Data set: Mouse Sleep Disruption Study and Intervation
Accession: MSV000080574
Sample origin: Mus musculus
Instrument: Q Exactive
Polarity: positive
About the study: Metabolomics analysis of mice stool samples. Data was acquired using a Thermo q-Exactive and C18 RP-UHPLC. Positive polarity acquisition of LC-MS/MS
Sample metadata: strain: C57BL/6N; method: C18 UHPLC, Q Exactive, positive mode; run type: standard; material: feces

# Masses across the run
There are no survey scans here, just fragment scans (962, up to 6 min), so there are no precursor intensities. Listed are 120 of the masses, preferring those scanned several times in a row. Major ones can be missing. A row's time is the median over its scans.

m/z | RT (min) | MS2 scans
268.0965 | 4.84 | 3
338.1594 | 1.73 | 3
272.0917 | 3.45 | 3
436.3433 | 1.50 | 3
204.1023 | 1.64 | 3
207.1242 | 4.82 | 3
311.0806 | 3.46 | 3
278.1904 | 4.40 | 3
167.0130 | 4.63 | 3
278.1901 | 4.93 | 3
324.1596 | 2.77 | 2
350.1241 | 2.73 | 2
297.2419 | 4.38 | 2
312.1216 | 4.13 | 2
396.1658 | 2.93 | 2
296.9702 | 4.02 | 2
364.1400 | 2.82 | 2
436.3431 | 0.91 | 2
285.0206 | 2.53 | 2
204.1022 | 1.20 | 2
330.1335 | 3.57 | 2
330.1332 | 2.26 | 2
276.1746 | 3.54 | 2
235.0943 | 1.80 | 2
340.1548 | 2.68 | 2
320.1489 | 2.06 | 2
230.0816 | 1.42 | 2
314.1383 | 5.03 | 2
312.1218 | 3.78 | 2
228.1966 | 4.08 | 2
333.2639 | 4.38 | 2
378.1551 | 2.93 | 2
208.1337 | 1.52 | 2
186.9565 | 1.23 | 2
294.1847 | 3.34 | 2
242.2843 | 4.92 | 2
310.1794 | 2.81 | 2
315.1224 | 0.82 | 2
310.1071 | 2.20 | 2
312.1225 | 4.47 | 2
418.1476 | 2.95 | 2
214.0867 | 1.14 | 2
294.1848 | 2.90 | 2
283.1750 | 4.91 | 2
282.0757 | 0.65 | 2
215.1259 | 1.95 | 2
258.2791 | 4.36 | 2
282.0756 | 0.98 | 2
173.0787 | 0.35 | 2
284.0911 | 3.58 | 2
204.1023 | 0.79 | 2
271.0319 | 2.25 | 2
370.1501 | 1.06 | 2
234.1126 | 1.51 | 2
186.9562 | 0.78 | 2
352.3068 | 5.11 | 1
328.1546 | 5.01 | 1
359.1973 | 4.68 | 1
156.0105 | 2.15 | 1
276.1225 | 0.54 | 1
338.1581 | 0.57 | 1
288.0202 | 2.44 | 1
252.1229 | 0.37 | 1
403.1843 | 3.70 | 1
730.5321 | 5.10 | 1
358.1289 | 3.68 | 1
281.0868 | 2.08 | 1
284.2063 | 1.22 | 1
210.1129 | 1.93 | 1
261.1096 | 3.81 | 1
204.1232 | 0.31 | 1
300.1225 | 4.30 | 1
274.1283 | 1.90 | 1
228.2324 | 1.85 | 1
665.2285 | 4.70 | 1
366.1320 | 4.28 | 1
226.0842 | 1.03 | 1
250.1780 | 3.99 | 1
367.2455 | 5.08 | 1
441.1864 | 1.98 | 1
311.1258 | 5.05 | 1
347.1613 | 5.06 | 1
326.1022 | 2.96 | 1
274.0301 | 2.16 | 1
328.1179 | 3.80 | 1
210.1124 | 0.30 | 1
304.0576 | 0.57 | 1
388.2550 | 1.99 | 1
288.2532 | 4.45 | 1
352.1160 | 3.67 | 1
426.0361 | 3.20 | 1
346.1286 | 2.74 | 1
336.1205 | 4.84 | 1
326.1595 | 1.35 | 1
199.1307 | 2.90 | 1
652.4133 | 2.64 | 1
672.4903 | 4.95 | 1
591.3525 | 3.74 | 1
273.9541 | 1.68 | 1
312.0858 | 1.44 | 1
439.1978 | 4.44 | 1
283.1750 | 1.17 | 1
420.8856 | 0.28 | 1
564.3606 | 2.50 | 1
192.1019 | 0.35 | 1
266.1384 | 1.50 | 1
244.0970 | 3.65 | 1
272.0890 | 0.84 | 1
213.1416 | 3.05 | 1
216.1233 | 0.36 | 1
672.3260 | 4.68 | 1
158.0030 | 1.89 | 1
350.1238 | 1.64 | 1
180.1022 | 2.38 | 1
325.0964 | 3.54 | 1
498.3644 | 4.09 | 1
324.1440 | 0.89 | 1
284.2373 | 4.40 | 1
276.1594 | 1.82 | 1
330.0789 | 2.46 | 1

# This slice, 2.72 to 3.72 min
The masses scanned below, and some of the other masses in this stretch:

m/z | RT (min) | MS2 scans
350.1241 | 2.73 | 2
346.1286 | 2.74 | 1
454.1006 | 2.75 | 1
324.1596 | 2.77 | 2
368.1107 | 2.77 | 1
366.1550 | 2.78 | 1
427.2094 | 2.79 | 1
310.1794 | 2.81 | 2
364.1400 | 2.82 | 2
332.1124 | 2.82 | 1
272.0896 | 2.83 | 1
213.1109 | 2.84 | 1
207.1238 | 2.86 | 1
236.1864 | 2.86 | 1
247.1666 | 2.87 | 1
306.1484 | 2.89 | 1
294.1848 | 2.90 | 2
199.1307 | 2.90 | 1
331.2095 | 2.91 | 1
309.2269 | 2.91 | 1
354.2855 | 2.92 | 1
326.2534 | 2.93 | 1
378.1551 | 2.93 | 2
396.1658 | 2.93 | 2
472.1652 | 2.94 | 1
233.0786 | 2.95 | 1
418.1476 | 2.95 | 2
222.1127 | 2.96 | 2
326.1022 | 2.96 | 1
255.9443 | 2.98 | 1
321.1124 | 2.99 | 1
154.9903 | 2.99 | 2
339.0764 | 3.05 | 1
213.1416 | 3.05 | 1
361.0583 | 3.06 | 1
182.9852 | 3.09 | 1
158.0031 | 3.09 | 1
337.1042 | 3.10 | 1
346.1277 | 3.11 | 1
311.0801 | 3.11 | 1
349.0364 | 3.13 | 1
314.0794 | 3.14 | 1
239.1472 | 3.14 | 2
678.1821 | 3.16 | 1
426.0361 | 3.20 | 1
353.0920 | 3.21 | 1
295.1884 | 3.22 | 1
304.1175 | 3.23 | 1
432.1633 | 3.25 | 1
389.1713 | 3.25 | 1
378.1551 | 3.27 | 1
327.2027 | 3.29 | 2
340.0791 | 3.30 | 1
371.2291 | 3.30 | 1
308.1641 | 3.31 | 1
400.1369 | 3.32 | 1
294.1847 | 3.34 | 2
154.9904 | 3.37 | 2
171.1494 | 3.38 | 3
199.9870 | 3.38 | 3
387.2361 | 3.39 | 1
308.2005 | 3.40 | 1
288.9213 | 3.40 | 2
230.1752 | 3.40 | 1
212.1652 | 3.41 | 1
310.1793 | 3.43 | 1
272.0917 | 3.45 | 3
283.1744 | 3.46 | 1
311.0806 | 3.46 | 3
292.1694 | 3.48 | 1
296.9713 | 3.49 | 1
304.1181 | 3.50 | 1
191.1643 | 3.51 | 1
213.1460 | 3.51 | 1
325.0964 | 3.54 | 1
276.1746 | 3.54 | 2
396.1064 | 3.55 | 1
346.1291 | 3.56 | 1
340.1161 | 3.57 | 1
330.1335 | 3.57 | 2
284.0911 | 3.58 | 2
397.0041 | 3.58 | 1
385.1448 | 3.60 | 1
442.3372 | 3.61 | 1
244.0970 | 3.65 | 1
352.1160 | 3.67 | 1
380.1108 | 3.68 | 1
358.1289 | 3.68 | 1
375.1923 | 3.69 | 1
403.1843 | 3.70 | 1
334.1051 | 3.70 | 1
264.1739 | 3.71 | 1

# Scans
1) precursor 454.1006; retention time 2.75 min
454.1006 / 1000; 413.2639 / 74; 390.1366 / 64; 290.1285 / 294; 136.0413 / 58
[M+H]+ of C21H19N5O3S2, probably Cc1ccc(-n2[nH]c(C)c(C=Nc3ccc(S(=O)(=O)Nc4nccs4)cc3)c2=O)cc1.
Structure candidates for C21H19N5O3S2 [M+H]+, most likely first: Cc1ccc(-n2[nH]c(C)c(C=Nc3ccc(S(=O)(=O)Nc4nccs4)cc3)c2=O)cc1, p=71% | not listed, p=29%
Peak assignments: 290.1285: C18H16N3O+ (piece *c1ccc(N=Cc2c(C)[nH]n(-c3ccc(C)cc3)c2=O)cc1) | 454.1006: C21H20N5O3S2+ precursor

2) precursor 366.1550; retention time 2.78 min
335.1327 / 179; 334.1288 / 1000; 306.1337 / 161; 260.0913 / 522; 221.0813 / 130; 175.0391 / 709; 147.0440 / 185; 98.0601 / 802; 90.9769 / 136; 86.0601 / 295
Likely formula C18H23NO7 ([M+H]+, ion C18H24NO7+).
Peak assignments: 86.0601: C4H8NO+ | 98.0601: C5H8NO+ | 147.0440: C9H7O2+ | 175.0391: C10H7O3+ | 221.0813: C12H13O4+ | 260.0913: C14H14NO4+ | 306.1337: C16H20NO5+ | 334.1288: C17H20NO6+

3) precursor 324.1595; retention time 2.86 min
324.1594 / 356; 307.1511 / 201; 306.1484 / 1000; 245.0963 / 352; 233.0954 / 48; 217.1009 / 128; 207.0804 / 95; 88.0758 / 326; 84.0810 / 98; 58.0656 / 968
Likely formula C20H21NO3 ([M+H]+, ion C20H22NO3+).
Peak assignments: 58.0656: C3H8N+ | 84.0810: C5H10N+ | 88.0758: C4H10NO+ | 207.0804: C15H11O+ | 217.1009: C17H13+ | 233.0954: C17H13O+ | 245.0963: C18H13O+ | 306.1484: C20H20NO2+ | 324.1594: C20H22NO3+ precursor

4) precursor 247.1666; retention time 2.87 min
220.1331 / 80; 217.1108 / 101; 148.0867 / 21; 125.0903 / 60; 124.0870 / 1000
Ion formula probably C12H19N6+. This ion alone may not settle the call.
Peak assignments: 124.0870: C6H10N3+

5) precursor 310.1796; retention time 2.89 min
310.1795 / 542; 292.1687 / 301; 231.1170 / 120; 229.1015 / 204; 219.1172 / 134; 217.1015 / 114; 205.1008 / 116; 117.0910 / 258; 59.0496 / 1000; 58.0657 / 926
Ion formula C20H24NO2+; adduct and structure open.
Peak assignments: 58.0657: C3H8N+ | 59.0496: C3H7O+ | 117.0910: C6H13O2+ | 205.1008: C16H13+ | 217.1015: C17H13+ | 219.1172: C17H15+ | 229.1015: C18H13+ | 231.1170: C18H15+ | 292.1687: C20H22NO+ | 310.1795: C20H24NO2+ precursor

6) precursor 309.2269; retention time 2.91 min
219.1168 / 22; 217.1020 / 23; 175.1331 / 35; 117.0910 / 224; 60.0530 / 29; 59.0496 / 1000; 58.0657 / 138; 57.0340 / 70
Ion formula C15H33O6+; adduct and structure open. Class: Organooxygen compounds.
Peak assignments: 57.0340: C3H5O+ | 59.0496: C3H7O+ | 117.0910: C6H13O2+

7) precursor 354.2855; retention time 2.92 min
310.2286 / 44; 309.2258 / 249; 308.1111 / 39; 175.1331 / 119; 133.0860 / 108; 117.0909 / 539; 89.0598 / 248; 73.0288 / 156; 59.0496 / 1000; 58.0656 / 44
Likely formula C17H36O6 ([M+NH4]+, ion C17H40NO6+). Class: Organooxygen compounds.
Structure candidates for C17H36O6 [M+NH4]+, most likely first: CCOCC(C)OCC(C)OCC(C)OCC(C)OCC(C)O, p=46% | CCOC(C)COC(C)COC(C)COC(C)COC(C)CO, p=29% | not listed, p=25%
Peak assignments: 59.0496: C3H7O+ | 73.0288: C3H5O2+ | 89.0598: C4H9O2+ | 117.0909: C6H13O2+ | 133.0860: C6H13O3+ | 175.1331: C9H19O3+

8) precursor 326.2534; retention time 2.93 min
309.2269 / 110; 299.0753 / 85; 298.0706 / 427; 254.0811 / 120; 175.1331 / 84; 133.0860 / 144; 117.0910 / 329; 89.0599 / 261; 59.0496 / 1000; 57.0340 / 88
[M+NH4]+ of C15H32O6; best candidate, uncertain: PPG (5), CC(O)COC(C)COC(C)COC(C)COC(C)CO.
Structure candidates for C15H32O6 [M+NH4]+, most likely first: PPG (5), CC(O)COC(C)COC(C)COC(C)COC(C)CO, p=66% | OCCCOCCCOCCCOCCCOCCCO, p=9% | CC(O)COCC(C)OC(C)COCC(C)OC(C)CO, p=3% | not listed, p=22%
Peak assignments: 57.0340: C3H5O+ | 59.0496: C3H7O+ | 89.0599: C4H9O2+ | 117.0910: C6H13O2+ | 133.0860: C6H13O3+ | 175.1331: C9H19O3+ | 309.2269: C15H33O6+

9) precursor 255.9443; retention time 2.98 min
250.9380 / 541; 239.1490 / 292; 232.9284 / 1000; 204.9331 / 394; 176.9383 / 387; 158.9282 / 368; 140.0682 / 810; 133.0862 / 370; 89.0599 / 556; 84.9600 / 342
Reads as inorganic or metal-containing ion.

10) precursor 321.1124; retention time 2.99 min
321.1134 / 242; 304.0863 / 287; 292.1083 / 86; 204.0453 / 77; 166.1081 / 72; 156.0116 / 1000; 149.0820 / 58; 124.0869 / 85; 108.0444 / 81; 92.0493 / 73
Likely formula C13H16N6O2S ([M+H]+, ion C13H17N6O2S+).
Structure candidates for C13H16N6O2S [M+H]+, most likely first: Cc1cc(C)nc(NC(N)=NS(=O)(=O)c2ccc(N)cc2)n1 (in silico), p=23% | not listed, p=77%
Peak assignments: 92.0493: C6H6N+ | 108.0444: C6H6NO+ | 124.0869: C6H10N3+ | 149.0820: C7H9N4+ | 156.0116: C6H6NO2S+ | 166.1081: C7H12N5+ | 304.0863: C13H14N5O2S+ | 321.1134: C13H17N6O2S+ precursor

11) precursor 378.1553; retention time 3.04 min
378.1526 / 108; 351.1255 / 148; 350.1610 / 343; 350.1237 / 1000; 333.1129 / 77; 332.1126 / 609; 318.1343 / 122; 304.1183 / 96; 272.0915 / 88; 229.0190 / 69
Likely formula C19H23NO7 ([M+H]+, ion C19H24NO7+).
Peak assignments: 272.0915: C15H14NO4+ | 304.1183: C16H18NO5+ | 318.1343: C17H20NO5+ | 332.1126: C17H18NO6+ | 350.1237: C17H20NO7+ | 350.1610: C18H24NO6+ | 378.1526: C19H24NO7+ precursor

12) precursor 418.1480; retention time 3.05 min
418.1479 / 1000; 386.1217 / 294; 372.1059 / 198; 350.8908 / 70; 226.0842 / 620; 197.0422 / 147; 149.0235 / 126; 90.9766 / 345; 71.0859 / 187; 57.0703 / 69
Ion formula C19H25NNaO8+; adduct and structure open. This ion alone may not settle the call.
Peak assignments: 57.0703: C4H9+ | 71.0859: C5H11+ | 149.0235: C8H5O3+ | 197.0422: C7H10NaO5+ | 226.0842: C12H13NNaO2+ | 372.1059: C17H19NNaO7+ | 386.1217: C18H21NNaO7+ | 418.1479: C19H25NNaO8+ precursor

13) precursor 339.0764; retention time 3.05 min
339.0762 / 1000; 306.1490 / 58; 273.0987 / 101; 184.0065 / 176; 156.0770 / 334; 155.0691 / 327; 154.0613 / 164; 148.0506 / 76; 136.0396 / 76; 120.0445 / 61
Likely formula C13H14N4O5S ([M+H]+, ion C13H15N4O5S+).
Structure candidates for C13H14N4O5S [M+H]+, most likely first: COc1cc(NS(=O)(=O)c2ccc(NC=O)cc2)nc(OC)n1, p=49% | COc1cc(OC)nc(NS(=O)(=O)c2ccc(NC=O)cc2)n1 (in silico), p=6% | not listed, p=45%
Peak assignments: 120.0445: C7H6NO+ | 136.0396: C7H6NO2+ | 148.0506: C7H6N3O+ | 154.0613: C6H8N3O2+ | 155.0691: C6H9N3O2+• | 156.0770: C6H10N3O2+ | 184.0065: C7H6NO3S+ | 273.0987: C13H13N4O3+ | 339.0762: C13H15N4O5S+ precursor

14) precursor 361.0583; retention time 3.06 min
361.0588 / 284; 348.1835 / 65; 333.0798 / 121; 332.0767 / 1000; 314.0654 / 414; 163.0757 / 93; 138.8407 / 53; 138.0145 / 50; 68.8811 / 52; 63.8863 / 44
Elutes with scan 13, and together they fit one molecule, C13H14N4O5S, as [M+H]+ there and [M+Na]+ here. That would make the ion C13H14N4NaO5S+.

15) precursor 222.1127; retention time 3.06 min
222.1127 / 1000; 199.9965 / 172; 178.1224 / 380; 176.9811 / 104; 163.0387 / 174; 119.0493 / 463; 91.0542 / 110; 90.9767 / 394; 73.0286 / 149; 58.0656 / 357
Ion formula probably C12H16NO3+.
Peak assignments: 58.0656: C3H8N+ | 73.0286: C3H5O2+ | 91.0542: C7H7+ | 119.0493: C8H7O+ | 163.0387: C9H7O3+ | 178.1224: C11H16NO+ | 222.1127: C12H16NO3+ precursor

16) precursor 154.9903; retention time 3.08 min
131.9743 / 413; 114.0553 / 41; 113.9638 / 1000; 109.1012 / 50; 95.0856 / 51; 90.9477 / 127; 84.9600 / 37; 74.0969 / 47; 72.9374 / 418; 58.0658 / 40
Reads as inorganic or metal-containing ion.

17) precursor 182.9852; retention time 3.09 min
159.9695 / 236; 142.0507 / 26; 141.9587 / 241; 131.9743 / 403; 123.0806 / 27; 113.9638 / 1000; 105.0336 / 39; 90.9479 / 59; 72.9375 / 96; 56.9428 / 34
Reads as inorganic or metal-containing ion.

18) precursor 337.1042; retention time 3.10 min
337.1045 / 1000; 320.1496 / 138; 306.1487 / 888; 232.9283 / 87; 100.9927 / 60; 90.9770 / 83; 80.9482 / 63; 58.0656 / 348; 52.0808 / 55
Ion formula C18H18NaO5+; adduct and structure open. This ion alone may not settle the call. Some main peaks are unassigned, so the spectrum may be mixed.

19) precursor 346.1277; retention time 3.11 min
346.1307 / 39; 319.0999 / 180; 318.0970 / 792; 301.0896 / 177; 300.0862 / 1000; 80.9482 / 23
Likely formula C18H19NO6 ([M+H]+, ion C18H20NO6+).
Peak assignments: 300.0862: C16H14NO5+ | 318.0970: C16H16NO6+ | 346.1307: C18H20NO6+ precursor

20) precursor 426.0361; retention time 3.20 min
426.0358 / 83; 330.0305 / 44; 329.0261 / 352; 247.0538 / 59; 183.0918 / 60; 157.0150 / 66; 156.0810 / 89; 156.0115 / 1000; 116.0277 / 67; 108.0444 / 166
Likely formula C15H15N5O4S3 ([M+H]+, ion C15H16N5O4S3+). Class: Benzene and substituted derivatives.
Structure candidates for C15H15N5O4S3 [M+H]+, most likely first: Cc1nnc(NS(=O)(=O)c2ccc(NS(=O)(=O)c3ccc(N)cc3)cc2)s1 (in silico), p=22% | not listed, p=78%
Peak assignments: 108.0444: C6H6NO+ | 116.0277: C3H6N3S+ | 156.0115: C6H6NO2S+ | 156.0810: C11H10N+ | 247.0538: C12H11N2O2S+ | 329.0261: C10H11N5O4S2+• | 426.0358: C15H16N5O4S3+ precursor

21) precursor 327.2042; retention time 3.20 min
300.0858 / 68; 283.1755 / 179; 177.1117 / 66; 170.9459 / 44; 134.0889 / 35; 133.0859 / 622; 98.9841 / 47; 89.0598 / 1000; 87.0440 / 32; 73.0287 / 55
Fragments with one fitting formula: 89.0598 C4H9O2+, 73.0287 C3H5O2+. Possible markers: 89.0598 (polyethylene glycol unit). Formula: undetermined. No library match.

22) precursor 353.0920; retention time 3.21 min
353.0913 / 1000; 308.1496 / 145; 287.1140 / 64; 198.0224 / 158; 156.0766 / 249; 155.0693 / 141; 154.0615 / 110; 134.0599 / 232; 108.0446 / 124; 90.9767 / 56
Level 3: C14H16N4O5S | [M+H]+ | N4-Acetylsulfadimethoxine or isomer | COc1cc(OC)nc(NS(=O)(=O)c2ccc(NC(C)=O)cc2)n1.
Peak assignments: 108.0446: C6H6NO+ | 134.0599: C8H8NO+ | 154.0615: C6H8N3O2+ | 155.0693: C6H9N3O2+• | 156.0766: C6H10N3O2+ | 198.0224: C8H8NO3S+ | 287.1140: C14H15N4O3+ | 353.0913: C14H17N4O5S+ precursor

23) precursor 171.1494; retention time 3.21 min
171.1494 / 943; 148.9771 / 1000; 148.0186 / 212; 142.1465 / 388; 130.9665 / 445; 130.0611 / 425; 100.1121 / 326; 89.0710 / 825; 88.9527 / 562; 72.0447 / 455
Likely formula C9H18N2O ([M+H]+, ion C9H19N2O+). Some main peaks are unassigned, so the spectrum may be mixed.

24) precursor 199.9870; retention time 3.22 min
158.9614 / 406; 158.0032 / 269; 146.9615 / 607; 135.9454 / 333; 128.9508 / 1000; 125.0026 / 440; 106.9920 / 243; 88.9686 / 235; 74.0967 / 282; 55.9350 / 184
Likely iron adduct ion: FeC5H8N2O3+.

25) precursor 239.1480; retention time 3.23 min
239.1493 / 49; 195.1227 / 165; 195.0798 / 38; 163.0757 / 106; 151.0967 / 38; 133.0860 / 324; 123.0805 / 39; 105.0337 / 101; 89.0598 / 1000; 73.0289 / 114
[M+H]+ of C10H22O6, probably pentaethylene glycol, OCCOCCOCCOCCOCCO. Class: Organooxygen compounds.
Structure candidates for C10H22O6 [M+H]+, most likely first: pentaethylene glycol, OCCOCCOCCOCCOCCO, p=76% | not listed, p=24%
Peak assignments: 73.0289: C3H5O2+ | 89.0598: C4H9O2+ (piece *CCOCCO) | 105.0337: C7H5O+ | 133.0860: C6H13O3+ (piece *CCOCCOCCO) | 195.1227: C8H19O5+ | 239.1493: C10H23O6+ precursor

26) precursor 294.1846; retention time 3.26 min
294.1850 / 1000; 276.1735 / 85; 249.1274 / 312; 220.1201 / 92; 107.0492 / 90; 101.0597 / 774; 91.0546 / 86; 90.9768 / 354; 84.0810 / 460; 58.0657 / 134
Likely formula C20H23NO ([M+H]+, ion C20H24NO+).

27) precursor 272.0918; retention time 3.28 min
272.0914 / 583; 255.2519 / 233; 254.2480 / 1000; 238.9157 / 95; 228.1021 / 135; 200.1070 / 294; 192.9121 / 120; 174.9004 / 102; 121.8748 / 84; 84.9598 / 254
Ion formula probably C15H14NO4+. This scan alone may not settle the call. Some main peaks are unassigned, so the spectrum may be mixed.

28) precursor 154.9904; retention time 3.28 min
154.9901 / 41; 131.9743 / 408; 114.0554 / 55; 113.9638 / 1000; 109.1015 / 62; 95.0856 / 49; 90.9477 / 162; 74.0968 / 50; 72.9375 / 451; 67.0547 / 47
Reads as inorganic or metal-containing ion.

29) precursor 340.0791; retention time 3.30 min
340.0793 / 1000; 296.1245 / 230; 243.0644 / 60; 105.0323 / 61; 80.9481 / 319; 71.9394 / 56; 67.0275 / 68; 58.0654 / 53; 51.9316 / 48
Ion formula probably C16H15NNaO6+. This ion alone may not settle the call.

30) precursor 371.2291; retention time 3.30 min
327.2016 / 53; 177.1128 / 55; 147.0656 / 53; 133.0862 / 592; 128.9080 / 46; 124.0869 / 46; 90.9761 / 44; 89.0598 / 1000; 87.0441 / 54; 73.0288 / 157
[M+H]+ of C16H34O9; best candidate, uncertain: Octaethylene glycol, OCCOCCOCCOCCOCCOCCOCCOCCO.
Structure candidates for C16H34O9 [M+H]+, most likely first: Octaethylene glycol, OCCOCCOCCOCCOCCOCCOCCOCCO, p=65% | not listed, p=35%
Peak assignments: 73.0288: C3H5O2+ | 87.0441: C4H7O2+ | 89.0598: C4H9O2+ | 133.0862: C6H13O3+ | 147.0656: C6H11O4+ | 177.1128: C8H17O4+ | 327.2016: C14H31O8+

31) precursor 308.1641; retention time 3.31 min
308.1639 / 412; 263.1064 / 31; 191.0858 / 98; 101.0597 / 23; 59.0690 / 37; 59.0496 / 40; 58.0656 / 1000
Ion formula C20H22NO2+; adduct and structure open.
Peak assignments: 58.0656: C3H8N+ | 59.0496: C3H7O+ | 191.0858: C15H11+ | 308.1639: C20H22NO2+ precursor

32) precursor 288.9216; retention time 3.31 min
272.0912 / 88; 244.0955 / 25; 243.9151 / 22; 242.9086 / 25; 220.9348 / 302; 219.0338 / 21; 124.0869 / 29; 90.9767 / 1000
Reads as inorganic or metal-containing ion.

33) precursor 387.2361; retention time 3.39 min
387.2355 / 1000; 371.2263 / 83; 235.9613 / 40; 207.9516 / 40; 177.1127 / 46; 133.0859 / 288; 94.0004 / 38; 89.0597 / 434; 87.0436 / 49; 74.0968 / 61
Likely formula C18H36O7 ([M+Na]+, ion C18H36NaO7+). This ion alone may not settle the call.
Peak assignments: 87.0436: C4H7O2+ | 89.0597: C4H9O2+ | 133.0859: C6H13O3+ | 177.1127: C8H17O4+ | 387.2355: C18H36NaO7+ precursor

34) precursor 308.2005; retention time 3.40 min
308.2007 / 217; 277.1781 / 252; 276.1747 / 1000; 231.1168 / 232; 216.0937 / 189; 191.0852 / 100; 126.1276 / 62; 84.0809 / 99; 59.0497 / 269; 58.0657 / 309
Likely formula C21H25NO ([M+H]+, ion C21H26NO+).
Structure candidates for C21H25NO [M+H]+, most likely first: COC1(CCCN(C)C)c2ccccc2C=Cc2ccccc21 (in silico), p=14% | not listed, p=86%
Peak assignments: 58.0657: C3H8N+ | 59.0497: C3H7O+ | 84.0809: C5H10N+ | 126.1276: C8H16N+ | 191.0852: C15H11+ | 231.1168: C18H15+ | 276.1747: C20H22N+ | 308.2007: C21H26NO+ precursor

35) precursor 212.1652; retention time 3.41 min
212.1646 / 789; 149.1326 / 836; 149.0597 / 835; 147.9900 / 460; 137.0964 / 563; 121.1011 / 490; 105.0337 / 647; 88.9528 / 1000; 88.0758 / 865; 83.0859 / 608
Ion formula C12H22NO2+; adduct and structure open.
Peak assignments: 83.0859: C6H11+ | 88.0758: C4H10NO+ | 105.0337: C7H5O+ | 121.1011: C9H13+ | 137.0964: C9H13O+ | 149.1326: C11H17+ | 212.1646: C12H22NO2+ precursor

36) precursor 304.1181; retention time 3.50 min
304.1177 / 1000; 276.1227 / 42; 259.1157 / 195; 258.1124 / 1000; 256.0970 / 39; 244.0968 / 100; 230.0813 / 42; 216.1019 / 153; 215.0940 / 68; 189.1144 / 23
Likely formula C16H17NO5 ([M+H]+, ion C16H18NO5+).
Peak assignments: 216.1019: C13H14NO2+ | 230.0813: C13H12NO3+ | 244.0968: C14H14NO3+ | 258.1124: C15H16NO3+ | 276.1227: C15H18NO4+ | 304.1177: C16H18NO5+ precursor

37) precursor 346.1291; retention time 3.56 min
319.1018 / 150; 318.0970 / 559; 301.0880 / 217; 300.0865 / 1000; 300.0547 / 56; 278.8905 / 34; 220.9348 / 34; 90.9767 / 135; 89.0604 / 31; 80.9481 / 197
Likely formula C18H19NO6 ([M+H]+, ion C18H20NO6+).
Peak assignments: 300.0865: C16H14NO5+ | 318.0970: C16H16NO6+

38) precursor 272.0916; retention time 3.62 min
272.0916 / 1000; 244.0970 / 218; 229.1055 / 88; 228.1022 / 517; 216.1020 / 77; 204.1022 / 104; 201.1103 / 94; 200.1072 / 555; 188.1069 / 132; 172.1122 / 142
Ion formula C15H14NO4+; adduct and structure open.
Peak assignments: 172.1122: C12H14N+ | 188.1069: C12H14NO+ | 200.1072: C13H14NO+ | 216.1020: C13H14NO2+ | 228.1022: C14H14NO2+ | 244.0970: C14H14NO3+ | 272.0916: C15H14NO4+ precursor

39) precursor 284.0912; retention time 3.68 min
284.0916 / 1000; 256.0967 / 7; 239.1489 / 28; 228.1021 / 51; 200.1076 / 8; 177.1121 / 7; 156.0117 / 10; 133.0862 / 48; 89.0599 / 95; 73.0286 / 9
The ion is best explained as C16H14NO4+.
Peak assignments: 73.0286: C3H5O2+ | 200.1076: C13H14NO+ | 228.1021: C14H14NO2+ | 256.0967: C15H14NO3+ | 284.0916: C16H14NO4+ precursor

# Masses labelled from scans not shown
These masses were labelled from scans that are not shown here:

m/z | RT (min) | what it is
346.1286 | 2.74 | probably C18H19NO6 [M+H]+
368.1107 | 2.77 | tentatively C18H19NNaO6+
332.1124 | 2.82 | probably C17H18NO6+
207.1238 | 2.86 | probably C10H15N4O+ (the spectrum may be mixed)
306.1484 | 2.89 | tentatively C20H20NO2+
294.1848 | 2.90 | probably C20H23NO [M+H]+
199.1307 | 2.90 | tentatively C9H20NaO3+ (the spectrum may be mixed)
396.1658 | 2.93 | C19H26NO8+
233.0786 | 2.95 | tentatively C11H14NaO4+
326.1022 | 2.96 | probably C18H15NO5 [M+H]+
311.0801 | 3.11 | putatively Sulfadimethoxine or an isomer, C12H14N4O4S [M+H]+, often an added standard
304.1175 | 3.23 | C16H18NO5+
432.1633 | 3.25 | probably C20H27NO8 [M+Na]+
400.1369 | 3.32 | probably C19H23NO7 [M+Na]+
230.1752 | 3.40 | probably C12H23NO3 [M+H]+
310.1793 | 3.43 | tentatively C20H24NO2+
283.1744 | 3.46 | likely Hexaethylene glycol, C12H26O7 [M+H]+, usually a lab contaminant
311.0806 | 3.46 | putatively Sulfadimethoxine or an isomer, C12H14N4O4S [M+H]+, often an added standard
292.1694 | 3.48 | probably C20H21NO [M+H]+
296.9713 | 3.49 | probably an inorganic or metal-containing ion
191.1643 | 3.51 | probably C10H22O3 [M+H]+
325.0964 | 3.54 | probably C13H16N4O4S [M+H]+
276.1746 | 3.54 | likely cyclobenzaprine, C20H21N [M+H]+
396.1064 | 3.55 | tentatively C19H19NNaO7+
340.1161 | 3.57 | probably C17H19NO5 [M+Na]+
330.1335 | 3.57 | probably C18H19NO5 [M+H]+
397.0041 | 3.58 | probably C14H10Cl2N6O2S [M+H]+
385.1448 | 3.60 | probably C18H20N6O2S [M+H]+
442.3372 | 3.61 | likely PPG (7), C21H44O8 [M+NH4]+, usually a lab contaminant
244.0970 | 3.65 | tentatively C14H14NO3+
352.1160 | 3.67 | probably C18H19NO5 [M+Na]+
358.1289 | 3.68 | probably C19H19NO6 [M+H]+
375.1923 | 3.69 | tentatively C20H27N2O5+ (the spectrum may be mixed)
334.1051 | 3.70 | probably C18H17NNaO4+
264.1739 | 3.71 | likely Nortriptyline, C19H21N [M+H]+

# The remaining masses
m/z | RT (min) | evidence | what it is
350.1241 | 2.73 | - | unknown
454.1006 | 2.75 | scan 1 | likely Cc1ccc(-n2[nH]c(C)c(C=Nc3ccc(S(=O)(=O)Nc4nccs4)cc3)c2=O)cc1, C21H19N5O3S2 [M+H]+
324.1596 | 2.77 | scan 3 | probably C20H21NO3 [M+H]+
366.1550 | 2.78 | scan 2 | probably C18H23NO7 [M+H]+
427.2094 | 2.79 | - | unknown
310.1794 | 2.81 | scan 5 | C20H24NO2+
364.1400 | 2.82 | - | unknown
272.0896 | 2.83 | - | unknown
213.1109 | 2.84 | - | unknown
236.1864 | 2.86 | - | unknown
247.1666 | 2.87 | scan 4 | tentatively C12H19N6+
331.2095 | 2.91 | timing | probably [M+Na]+ of the molecule that gives 326.2534 (tentatively PPG (5)), usually a lab contaminant
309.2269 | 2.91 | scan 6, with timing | probably [M+H]+ of the molecule that gives 326.2534 (tentatively PPG (5)), usually a lab contaminant
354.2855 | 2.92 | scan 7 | probably C17H36O6 [M+NH4]+
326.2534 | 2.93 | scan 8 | tentatively PPG (5), C15H32O6 [M+NH4]+, usually a lab contaminant
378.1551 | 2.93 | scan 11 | probably C19H23NO7 [M+H]+
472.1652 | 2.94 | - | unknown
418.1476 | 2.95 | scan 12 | probably C19H25NNaO8+
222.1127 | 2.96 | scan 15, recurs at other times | tentatively C12H16NO3+ (perhaps background, or a peak's tail)
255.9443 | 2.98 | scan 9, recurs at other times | probably an inorganic or metal-containing ion (perhaps background, or a peak's tail)
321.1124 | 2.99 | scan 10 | probably C13H16N6O2S [M+H]+
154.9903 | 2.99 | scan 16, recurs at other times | probably an inorganic or metal-containing ion (perhaps background, or a peak's tail)
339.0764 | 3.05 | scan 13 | probably C13H14N4O5S [M+H]+
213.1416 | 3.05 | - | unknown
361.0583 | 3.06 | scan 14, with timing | probably [M+Na]+ of the molecule that gives 339.0764 (C13H14N4O5S)
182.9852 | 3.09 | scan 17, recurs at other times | probably an inorganic or metal-containing ion (perhaps background, or a peak's tail)
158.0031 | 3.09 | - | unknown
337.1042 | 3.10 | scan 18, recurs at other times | probably C18H18NaO5+ (the spectrum may be mixed) (perhaps background, or a peak's tail)
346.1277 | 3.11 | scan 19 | probably C18H19NO6 [M+H]+
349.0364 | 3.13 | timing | probably [M+K]+ of the molecule that gives 311.0801 (putatively Sulfadimethoxine or an isomer), often an added standard
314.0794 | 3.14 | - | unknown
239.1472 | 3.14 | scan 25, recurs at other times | likely pentaethylene glycol, C10H22O6 [M+H]+, usually a lab contaminant (perhaps background, or a peak's tail)
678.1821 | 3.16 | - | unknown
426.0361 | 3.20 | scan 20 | probably C15H15N5O4S3 [M+H]+
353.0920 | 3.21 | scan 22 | tentatively N4-Acetylsulfadimethoxine or an isomer, C14H16N4O5S [M+H]+
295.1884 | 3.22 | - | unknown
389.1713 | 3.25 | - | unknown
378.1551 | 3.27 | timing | probably [M+H]+ of the molecule that gives 400.1369 (C19H23NO7)
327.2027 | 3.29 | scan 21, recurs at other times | unknown (perhaps background, or a peak's tail)
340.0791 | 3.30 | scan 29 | tentatively C16H15NNaO6+
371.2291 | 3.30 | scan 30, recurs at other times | tentatively Octaethylene glycol, C16H34O9 [M+H]+, usually a lab contaminant (perhaps background, or a peak's tail)
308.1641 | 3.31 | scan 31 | C20H22NO2+
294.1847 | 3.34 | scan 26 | probably C20H23NO [M+H]+
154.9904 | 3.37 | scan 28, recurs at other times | probably an inorganic or metal-containing ion (perhaps background, or a peak's tail)
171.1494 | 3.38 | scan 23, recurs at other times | probably C9H18N2O [M+H]+ (the spectrum may be mixed) (perhaps background, or a peak's tail)
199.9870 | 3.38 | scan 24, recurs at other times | probably an iron adduct ion (perhaps background, or a peak's tail)
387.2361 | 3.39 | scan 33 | probably C18H36O7 [M+Na]+
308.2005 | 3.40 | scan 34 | probably C21H25NO [M+H]+
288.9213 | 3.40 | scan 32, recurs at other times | probably an inorganic or metal-containing ion (perhaps background, or a peak's tail)
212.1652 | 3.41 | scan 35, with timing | probably [M+H-H2O]+ of the molecule that gives 230.1752 (C12H23NO3)
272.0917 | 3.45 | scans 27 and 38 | tentatively C15H14NO4+ (the spectrum may be mixed)
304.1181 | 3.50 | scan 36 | probably C16H17NO5 [M+H]+
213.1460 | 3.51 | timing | probably [M+Na]+ of the molecule that gives 191.1643 (C10H22O3)
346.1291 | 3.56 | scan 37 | probably C18H19NO6 [M+H]+
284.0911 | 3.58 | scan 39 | C16H14NO4+
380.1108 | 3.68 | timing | probably [M+Na]+ of the molecule that gives 358.1289 (C19H19NO6)
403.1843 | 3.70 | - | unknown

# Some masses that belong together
- At 2.93 min, 3 masses probably come from one molecule, tentatively PPG (5) (C15H32O6), usually a lab contaminant: 326.2534 [M+NH4]+, 309.2269 [M+H]+ and 331.2095 [M+Na]+.
- At 3.05 min, 2 masses probably come from one molecule, C13H14N4O5S: 339.0764 [M+H]+ and 361.0583 [M+Na]+.
- At 3.11 min, 2 masses probably come from one molecule, putatively Sulfadimethoxine or an isomer (C12H14N4O4S), often an added standard: 311.0801 [M+H]+ and 349.0364 [M+K]+.
- At 3.32 min, 2 masses probably come from one molecule, C19H23NO7: 400.1369 [M+Na]+ and 378.1551 [M+H]+.
- At 3.40 min, 2 masses probably come from one molecule, C12H23NO3: 230.1752 [M+H]+ and 212.1652 [M+H-H2O]+.
- At 3.51 min, 2 masses probably come from one molecule, C10H22O3: 191.1643 [M+H]+ and 213.1460 [M+Na]+.
- At 3.68 min, 2 masses probably come from one molecule, C19H19NO6: 358.1289 [M+H]+ and 380.1108 [M+Na]+.